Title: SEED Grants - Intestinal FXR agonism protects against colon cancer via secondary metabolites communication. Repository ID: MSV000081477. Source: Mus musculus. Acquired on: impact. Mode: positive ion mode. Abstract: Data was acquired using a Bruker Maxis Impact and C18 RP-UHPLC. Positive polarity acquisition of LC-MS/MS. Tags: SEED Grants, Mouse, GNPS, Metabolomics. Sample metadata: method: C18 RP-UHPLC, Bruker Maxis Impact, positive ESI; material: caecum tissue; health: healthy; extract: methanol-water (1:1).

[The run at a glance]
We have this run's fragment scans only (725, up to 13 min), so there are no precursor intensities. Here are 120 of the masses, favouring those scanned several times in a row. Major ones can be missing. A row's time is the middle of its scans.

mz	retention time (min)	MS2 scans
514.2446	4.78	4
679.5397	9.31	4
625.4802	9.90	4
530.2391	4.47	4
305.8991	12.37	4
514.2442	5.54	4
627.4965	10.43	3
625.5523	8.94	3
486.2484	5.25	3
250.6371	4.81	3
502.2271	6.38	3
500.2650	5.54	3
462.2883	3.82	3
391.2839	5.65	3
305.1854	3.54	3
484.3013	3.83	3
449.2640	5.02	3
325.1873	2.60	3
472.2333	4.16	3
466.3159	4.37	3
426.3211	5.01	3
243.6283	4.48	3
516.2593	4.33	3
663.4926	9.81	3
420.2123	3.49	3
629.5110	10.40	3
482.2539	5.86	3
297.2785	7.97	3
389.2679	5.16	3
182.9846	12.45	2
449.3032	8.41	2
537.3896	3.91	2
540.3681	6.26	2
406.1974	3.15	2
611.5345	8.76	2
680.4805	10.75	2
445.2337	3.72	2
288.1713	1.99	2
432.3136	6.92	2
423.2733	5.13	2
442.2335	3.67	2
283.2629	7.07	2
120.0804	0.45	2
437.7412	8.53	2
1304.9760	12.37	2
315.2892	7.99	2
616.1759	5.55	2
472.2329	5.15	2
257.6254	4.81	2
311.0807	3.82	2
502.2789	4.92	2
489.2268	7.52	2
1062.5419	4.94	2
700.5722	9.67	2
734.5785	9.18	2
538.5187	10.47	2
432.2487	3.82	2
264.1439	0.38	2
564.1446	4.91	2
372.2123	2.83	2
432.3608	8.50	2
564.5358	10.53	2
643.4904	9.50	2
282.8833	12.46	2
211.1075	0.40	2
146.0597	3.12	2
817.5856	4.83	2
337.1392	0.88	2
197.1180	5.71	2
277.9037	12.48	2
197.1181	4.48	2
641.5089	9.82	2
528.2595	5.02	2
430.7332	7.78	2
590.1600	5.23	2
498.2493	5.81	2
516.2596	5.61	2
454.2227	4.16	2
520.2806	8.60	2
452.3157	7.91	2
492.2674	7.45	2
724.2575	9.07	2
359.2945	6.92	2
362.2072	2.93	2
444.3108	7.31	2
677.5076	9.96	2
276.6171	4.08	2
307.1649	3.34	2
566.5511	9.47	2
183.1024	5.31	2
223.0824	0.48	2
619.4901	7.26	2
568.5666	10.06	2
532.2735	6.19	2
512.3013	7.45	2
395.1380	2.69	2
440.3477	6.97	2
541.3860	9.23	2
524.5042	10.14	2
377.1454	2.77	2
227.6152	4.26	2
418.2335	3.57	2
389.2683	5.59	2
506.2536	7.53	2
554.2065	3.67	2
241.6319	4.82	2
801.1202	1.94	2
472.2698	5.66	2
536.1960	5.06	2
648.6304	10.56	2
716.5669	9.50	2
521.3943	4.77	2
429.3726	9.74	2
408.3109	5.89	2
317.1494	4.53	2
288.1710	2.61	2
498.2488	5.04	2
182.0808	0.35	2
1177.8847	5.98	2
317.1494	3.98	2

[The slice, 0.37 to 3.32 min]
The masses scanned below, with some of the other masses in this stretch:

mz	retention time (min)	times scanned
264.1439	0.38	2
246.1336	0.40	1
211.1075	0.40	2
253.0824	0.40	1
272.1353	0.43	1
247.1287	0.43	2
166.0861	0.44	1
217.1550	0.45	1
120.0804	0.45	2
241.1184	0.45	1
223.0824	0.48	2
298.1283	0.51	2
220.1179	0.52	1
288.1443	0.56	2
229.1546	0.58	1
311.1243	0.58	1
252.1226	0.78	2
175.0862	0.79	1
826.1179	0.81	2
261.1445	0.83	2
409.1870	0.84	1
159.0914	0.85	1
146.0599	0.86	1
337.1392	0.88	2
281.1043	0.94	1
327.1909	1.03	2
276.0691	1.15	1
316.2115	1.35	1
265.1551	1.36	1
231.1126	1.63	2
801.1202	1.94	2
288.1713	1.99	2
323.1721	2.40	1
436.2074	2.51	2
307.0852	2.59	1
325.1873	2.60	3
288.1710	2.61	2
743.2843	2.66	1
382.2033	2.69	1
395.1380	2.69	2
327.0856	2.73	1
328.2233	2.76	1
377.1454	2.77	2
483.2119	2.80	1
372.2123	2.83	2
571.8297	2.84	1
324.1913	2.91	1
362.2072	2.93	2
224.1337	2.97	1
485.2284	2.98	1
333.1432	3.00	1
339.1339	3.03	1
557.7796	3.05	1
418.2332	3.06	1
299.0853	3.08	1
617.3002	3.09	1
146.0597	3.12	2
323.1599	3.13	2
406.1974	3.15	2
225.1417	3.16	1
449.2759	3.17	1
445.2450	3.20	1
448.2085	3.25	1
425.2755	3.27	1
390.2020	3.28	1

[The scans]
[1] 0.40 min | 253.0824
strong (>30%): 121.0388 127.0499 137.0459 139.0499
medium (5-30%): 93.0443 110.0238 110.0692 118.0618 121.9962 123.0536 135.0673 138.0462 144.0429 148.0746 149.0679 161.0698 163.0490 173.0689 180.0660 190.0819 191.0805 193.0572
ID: By mass alone: 139.0499 C6H7N2O2+, 127.0499 C5H7N2O2+, 110.0238 C5H4NO2+, 93.0443 C5H5N2+.

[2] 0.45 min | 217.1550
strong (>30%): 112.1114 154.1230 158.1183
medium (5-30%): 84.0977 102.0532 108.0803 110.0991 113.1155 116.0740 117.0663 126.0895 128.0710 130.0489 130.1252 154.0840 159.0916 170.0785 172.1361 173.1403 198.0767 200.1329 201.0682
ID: Tentative composition C10H21N2O3+. Confidence 0.76. Class: Carboxylic acids and derivatives.
Peak assignments: m/z 108.0803 C7H10N+ | m/z 112.1114 C7H14N+ | m/z 117.0663 C4H9N2O2+ | m/z 128.0710 C6H10NO2+ loss of C4H11NO | m/z 130.0489 C5H8NO3+ loss of C5H13N | m/z 154.1230 C9H16NO+ loss of CH5NO2

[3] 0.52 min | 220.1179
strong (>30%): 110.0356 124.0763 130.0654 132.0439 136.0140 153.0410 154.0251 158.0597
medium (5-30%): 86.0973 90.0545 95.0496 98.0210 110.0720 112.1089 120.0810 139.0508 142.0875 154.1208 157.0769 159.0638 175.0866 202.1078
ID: Tentative composition C9H18NO5+.

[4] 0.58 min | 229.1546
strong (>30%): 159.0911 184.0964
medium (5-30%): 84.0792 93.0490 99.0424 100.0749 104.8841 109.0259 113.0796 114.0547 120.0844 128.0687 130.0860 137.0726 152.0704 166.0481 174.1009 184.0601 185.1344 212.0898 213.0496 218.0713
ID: Tentative composition C11H21N2O3+. Confidence 0.56.
Peak assignments: m/z 100.0749 C5H10NO+ | m/z 114.0547 C5H8NO2+ | m/z 130.0860 C6H12NO2+ loss of C5H9NO | m/z 152.0704 C8H10NO2+ | m/z 159.0911 C10H11N2+ | m/z 184.0964 C9H14NO3+ loss of C2H7N

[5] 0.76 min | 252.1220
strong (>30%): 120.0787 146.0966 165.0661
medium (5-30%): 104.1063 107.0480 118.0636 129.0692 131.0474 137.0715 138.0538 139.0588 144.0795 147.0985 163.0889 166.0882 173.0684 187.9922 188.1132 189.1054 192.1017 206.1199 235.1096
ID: Likely formula C13H17NO4 ([M+H]+, ion C13H18NO4+). A better scan would help confirm this. Confidence 0.91.
Structure candidates for C13H17NO4 [M+H]+, most likely first: 2-[[(2R)-1-phenylpropan-2-yl]amino]butanedioic acid, CC(Cc1ccccc1)NC(CC(=O)O)C(=O)O: 0.22 | 1-methyl hydrogen 3-phenyl-2(s),2'(s)-iminodipropionate, COC(=O)C(Cc1ccccc1)NC(C)C(=O)O: 0.06 | not listed: 0.72
Peak assignments: m/z 104.1063 C5H14NO+ | m/z 107.0480 C7H7O+ | m/z 129.0692 C10H9+ | m/z 138.0538 C7H8NO2+ | m/z 144.0795 C10H10N+ | m/z 146.0966 C10H12N+ | m/z 192.1017 C11H14NO2+ loss of C2H4O2

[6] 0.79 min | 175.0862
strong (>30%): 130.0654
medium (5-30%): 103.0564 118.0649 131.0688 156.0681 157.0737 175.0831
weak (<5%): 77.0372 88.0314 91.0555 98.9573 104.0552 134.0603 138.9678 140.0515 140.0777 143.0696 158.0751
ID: Likely formula C10H10N2O ([M+H]+, ion C10H11N2O+). A better scan would help confirm this. Confidence 0.92.
Structure candidates for C10H10N2O [M+H]+, most likely first: 2-amino-1-(1H-indol-3-yl)ethanone, NCC(=O)c1c[nH]c2ccccc12: 0.31 | not listed: 0.69
Peak assignments: m/z 118.0649 C8H8N+ loss of C2H3NO | m/z 130.0654 C9H8N+ loss of CH3NO

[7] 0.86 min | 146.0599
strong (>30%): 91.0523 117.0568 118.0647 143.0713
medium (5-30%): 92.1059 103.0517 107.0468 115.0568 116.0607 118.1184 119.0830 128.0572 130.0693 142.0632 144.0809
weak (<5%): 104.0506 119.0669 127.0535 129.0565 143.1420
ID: Composition C9H8NO+; not identified further. A better scan would help confirm this. Confidence 0.98.
Peak assignments: m/z 117.0568 C8H7N+• | m/z 118.0647 C8H8N+ loss of CO

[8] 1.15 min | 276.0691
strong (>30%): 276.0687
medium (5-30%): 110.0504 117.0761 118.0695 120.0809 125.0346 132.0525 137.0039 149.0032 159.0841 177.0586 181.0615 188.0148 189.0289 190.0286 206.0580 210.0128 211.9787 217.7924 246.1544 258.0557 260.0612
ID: Tentative composition C14H14NO3S+. A better scan would help confirm this.

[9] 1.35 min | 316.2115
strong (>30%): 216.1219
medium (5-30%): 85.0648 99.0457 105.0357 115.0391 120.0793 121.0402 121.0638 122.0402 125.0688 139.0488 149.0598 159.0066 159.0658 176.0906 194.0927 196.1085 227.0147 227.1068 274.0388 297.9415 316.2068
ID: Likely formula C16H29NO5 ([M+H]+, ion C16H30NO5+). Confidence 0.80. Class: Fatty Acyls.
Structure candidates for C16H29NO5 [M+H]+, most likely first: COC(=O)CCC(=O)OCCN1C(C)(C)CC(O)CC1(C)C: 0.49 | C=C(CC(=O)OC)OOCCN1C(C)(C)CC(O)CC1(C)C: 0.14 | not listed: 0.37
Peak assignments: m/z 85.0648 C5H9O+ | m/z 115.0391 C5H7O3+ | m/z 121.0638 C8H9O+ | m/z 149.0598 C9H9O2+ | m/z 176.0906 C7H14NO4+ | m/z 216.1219 C10H18NO4+

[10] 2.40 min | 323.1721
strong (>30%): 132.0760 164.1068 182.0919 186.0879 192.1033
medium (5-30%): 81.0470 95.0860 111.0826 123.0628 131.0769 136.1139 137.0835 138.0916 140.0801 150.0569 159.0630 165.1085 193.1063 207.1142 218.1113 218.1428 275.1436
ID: By mass alone: 164.1068 C10H14NO+, 138.0916 C8H12NO+.

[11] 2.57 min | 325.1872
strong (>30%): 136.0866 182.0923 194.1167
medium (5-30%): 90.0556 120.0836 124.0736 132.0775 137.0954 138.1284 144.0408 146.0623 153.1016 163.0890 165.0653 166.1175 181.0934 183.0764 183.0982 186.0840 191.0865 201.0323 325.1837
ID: Candidate ion formulas, none certain: C15H25N4O4+ 0.22. By mass alone: 153.1016 C8H13N2O+, 137.0954 C9H13O+, 136.0866 C7H10N3+.

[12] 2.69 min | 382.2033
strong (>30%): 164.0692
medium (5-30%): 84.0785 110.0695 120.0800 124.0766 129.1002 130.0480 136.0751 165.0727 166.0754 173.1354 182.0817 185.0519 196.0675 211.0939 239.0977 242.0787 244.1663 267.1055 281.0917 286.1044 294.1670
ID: By mass alone: 136.0751 C8H10NO+, 120.0800 C8H10N+.

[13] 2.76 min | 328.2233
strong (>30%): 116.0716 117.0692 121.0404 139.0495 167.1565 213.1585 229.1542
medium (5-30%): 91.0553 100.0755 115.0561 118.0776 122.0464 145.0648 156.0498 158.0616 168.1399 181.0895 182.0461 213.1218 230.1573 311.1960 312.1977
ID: Likely formula C16H29N3O4 ([M+H]+, ion C16H30N3O4+). A better scan would help confirm this. Confidence 0.73.
Peak assignments: m/z 100.0755 C5H10NO+ | m/z 117.0692 C9H9+ | m/z 118.0776 C9H10+• | m/z 139.0495 C6H7N2O2+ | m/z 145.0648 C10H9O+ | m/z 213.1218 C10H17N2O3+ | m/z 213.1585 C11H21N2O2+ | m/z 229.1542 C11H21N2O3+ loss of C5H9NO | m/z 311.1960 C16H27N2O4+ loss of NH3

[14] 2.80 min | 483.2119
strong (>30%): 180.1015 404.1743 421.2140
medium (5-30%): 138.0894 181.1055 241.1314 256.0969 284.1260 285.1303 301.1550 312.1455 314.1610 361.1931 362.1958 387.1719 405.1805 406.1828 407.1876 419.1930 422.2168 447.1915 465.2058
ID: Likely formula C26H30N2O7 ([M+H]+, ion C26H31N2O7+). Confidence 0.89.
Peak assignments: m/z 180.1015 C10H14NO2+ | m/z 256.0969 C15H14NO3+ | m/z 301.1550 C17H21N2O3+ | m/z 362.1958 C20H28NO5+ | m/z 419.1930 C22H29NO7+• | m/z 447.1915 C26H27N2O5+ loss of 2 H2O

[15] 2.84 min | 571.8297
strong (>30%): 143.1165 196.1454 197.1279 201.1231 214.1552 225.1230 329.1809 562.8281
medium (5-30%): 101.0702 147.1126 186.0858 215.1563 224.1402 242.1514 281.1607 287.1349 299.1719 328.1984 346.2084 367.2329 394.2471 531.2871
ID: By mass alone: 147.1126 C6H15N2O2+, 101.0702 C4H9N2O+.

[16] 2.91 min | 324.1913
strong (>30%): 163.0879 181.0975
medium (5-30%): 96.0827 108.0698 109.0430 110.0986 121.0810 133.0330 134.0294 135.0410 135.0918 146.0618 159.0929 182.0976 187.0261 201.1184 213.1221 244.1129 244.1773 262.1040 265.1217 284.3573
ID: Tentative composition C16H26N3O4+. Confidence 0.56.
Peak assignments: m/z 135.0918 C8H11N2+ | m/z 181.0975 C9H13N2O2+ | m/z 213.1221 C10H17N2O3+

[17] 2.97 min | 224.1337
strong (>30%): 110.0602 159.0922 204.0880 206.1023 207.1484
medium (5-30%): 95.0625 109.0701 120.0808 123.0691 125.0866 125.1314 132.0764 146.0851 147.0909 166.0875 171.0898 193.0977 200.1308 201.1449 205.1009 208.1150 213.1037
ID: Unassigned.

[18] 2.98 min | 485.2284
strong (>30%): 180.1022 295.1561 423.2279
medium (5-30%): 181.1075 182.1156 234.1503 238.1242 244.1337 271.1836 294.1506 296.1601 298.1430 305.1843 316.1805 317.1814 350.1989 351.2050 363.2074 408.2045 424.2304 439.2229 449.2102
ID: No annotation.

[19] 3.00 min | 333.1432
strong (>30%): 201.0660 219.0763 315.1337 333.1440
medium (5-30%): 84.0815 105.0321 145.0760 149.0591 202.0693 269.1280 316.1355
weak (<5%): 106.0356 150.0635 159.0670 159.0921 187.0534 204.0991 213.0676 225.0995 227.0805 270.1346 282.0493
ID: Candidate ion formulas, none certain: C17H21N2O5+ 0.61. The first would be C17H20N2O5 as [M+H]+. Under C17H21N2O5+: assigned ions: 315.1337 C17H19N2O4+, 269.1280 C16H17N2O2+, 227.0805 C13H11N2O2+, 219.0763 C11H11N2O3+, 201.0660 C11H9N2O2+, 159.0921 C10H11N2+, 149.0591 C9H9O2+, 145.0760 C9H9N2+, 84.0815 C5H10N+.

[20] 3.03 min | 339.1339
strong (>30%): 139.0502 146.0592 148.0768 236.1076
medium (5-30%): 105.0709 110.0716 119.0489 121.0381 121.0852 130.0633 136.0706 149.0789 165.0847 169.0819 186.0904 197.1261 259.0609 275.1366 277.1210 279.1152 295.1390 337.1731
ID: Tentative composition C19H19N2O4+.

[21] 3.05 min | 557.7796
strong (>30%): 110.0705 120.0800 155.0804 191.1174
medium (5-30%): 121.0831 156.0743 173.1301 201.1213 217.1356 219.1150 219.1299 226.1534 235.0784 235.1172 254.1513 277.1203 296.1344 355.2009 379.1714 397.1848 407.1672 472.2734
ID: By mass alone: 120.0800 C8H10N+, 110.0705 C5H8N3+.

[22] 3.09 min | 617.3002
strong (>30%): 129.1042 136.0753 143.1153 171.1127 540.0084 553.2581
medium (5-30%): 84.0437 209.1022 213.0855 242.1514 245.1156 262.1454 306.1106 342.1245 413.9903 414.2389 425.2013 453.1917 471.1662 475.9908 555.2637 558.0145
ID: By mass alone: 171.1127 C8H15N2O2+, 136.0753 C8H10NO+, 84.0437 C4H6NO+.

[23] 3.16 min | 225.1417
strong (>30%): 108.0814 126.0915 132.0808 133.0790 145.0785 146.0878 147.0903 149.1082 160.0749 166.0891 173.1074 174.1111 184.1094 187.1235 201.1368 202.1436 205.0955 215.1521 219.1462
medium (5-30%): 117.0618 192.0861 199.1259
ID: No confident match or formula.

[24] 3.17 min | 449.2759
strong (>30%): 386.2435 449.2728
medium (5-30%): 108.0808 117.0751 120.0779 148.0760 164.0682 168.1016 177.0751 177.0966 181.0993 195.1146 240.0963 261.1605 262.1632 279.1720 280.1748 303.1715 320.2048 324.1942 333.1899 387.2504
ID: By mass alone: 108.0808 C7H10N+.

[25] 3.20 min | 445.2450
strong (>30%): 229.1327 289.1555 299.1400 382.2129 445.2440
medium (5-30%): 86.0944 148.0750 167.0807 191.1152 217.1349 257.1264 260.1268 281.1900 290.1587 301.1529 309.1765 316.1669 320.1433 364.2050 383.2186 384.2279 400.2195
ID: No annotation.

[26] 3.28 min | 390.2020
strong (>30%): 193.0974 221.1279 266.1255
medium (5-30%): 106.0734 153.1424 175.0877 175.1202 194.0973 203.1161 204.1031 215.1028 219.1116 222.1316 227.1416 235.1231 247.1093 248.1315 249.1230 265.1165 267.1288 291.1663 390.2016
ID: Tentative composition C20H28N3O5+. Confidence 0.54.
Peak assignments: m/z 193.0974 C10H13N2O2+ | m/z 215.1028 C9H15N2O4+ | m/z 219.1116 C12H15N2O2+ | m/z 221.1279 C12H17N2O2+ | m/z 227.1416 C16H19O+ | m/z 249.1230 C13H17N2O3+ | m/z 266.1255 C13H18N2O4+• | m/z 390.2016 C20H28N3O5+ (precursor)

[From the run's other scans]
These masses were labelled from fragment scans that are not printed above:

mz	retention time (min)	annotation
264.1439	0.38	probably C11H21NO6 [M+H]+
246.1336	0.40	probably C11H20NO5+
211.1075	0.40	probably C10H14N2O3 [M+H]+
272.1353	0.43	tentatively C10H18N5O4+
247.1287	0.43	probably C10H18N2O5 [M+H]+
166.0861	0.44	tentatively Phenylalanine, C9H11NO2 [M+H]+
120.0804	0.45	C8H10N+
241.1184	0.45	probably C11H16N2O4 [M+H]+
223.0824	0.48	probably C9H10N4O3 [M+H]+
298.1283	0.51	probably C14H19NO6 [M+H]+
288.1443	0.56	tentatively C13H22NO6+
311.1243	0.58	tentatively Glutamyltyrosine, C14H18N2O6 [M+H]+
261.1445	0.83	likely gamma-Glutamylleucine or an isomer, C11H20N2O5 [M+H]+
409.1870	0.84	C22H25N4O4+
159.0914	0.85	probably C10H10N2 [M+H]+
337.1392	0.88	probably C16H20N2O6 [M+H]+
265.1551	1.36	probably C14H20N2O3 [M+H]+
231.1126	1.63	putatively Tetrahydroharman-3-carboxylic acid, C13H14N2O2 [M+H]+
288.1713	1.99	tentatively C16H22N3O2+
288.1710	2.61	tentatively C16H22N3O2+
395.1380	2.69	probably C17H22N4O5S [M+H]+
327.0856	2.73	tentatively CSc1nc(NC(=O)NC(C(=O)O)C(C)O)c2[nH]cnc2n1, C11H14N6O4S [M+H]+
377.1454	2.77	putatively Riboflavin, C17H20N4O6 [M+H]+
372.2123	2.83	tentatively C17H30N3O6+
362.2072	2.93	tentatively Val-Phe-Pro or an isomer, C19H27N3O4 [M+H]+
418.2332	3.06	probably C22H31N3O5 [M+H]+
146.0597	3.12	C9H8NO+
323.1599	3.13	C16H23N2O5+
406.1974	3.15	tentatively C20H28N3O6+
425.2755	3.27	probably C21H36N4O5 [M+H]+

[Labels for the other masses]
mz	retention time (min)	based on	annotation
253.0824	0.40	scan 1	unassigned
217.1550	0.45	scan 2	tentatively C10H21N2O3+
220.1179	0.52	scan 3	tentatively C9H18NO5+
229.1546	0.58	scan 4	tentatively C11H21N2O3+
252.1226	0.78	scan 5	probably C13H17NO4 [M+H]+
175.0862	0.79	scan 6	probably C10H10N2O [M+H]+
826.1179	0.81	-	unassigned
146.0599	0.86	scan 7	probably C9H8NO+
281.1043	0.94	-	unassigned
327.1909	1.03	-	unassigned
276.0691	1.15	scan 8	tentatively C14H14NO3S+
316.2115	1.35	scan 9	probably C16H29NO5 [M+H]+
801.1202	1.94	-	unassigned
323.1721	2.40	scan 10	unassigned
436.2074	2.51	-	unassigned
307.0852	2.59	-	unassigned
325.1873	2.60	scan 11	unassigned
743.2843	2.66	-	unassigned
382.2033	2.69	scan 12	unassigned
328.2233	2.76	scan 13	probably C16H29N3O4 [M+H]+
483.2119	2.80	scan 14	probably C26H30N2O7 [M+H]+
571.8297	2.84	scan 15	unassigned
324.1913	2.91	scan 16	tentatively C16H26N3O4+
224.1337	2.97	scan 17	unassigned
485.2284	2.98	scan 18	unassigned
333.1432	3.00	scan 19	unassigned
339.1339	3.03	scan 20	tentatively C19H19N2O4+
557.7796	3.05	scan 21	unassigned
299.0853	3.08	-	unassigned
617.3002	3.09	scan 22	unassigned
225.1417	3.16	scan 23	unassigned
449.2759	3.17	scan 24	unassigned
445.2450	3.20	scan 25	unassigned
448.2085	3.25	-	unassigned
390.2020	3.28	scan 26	tentatively C20H28N3O5+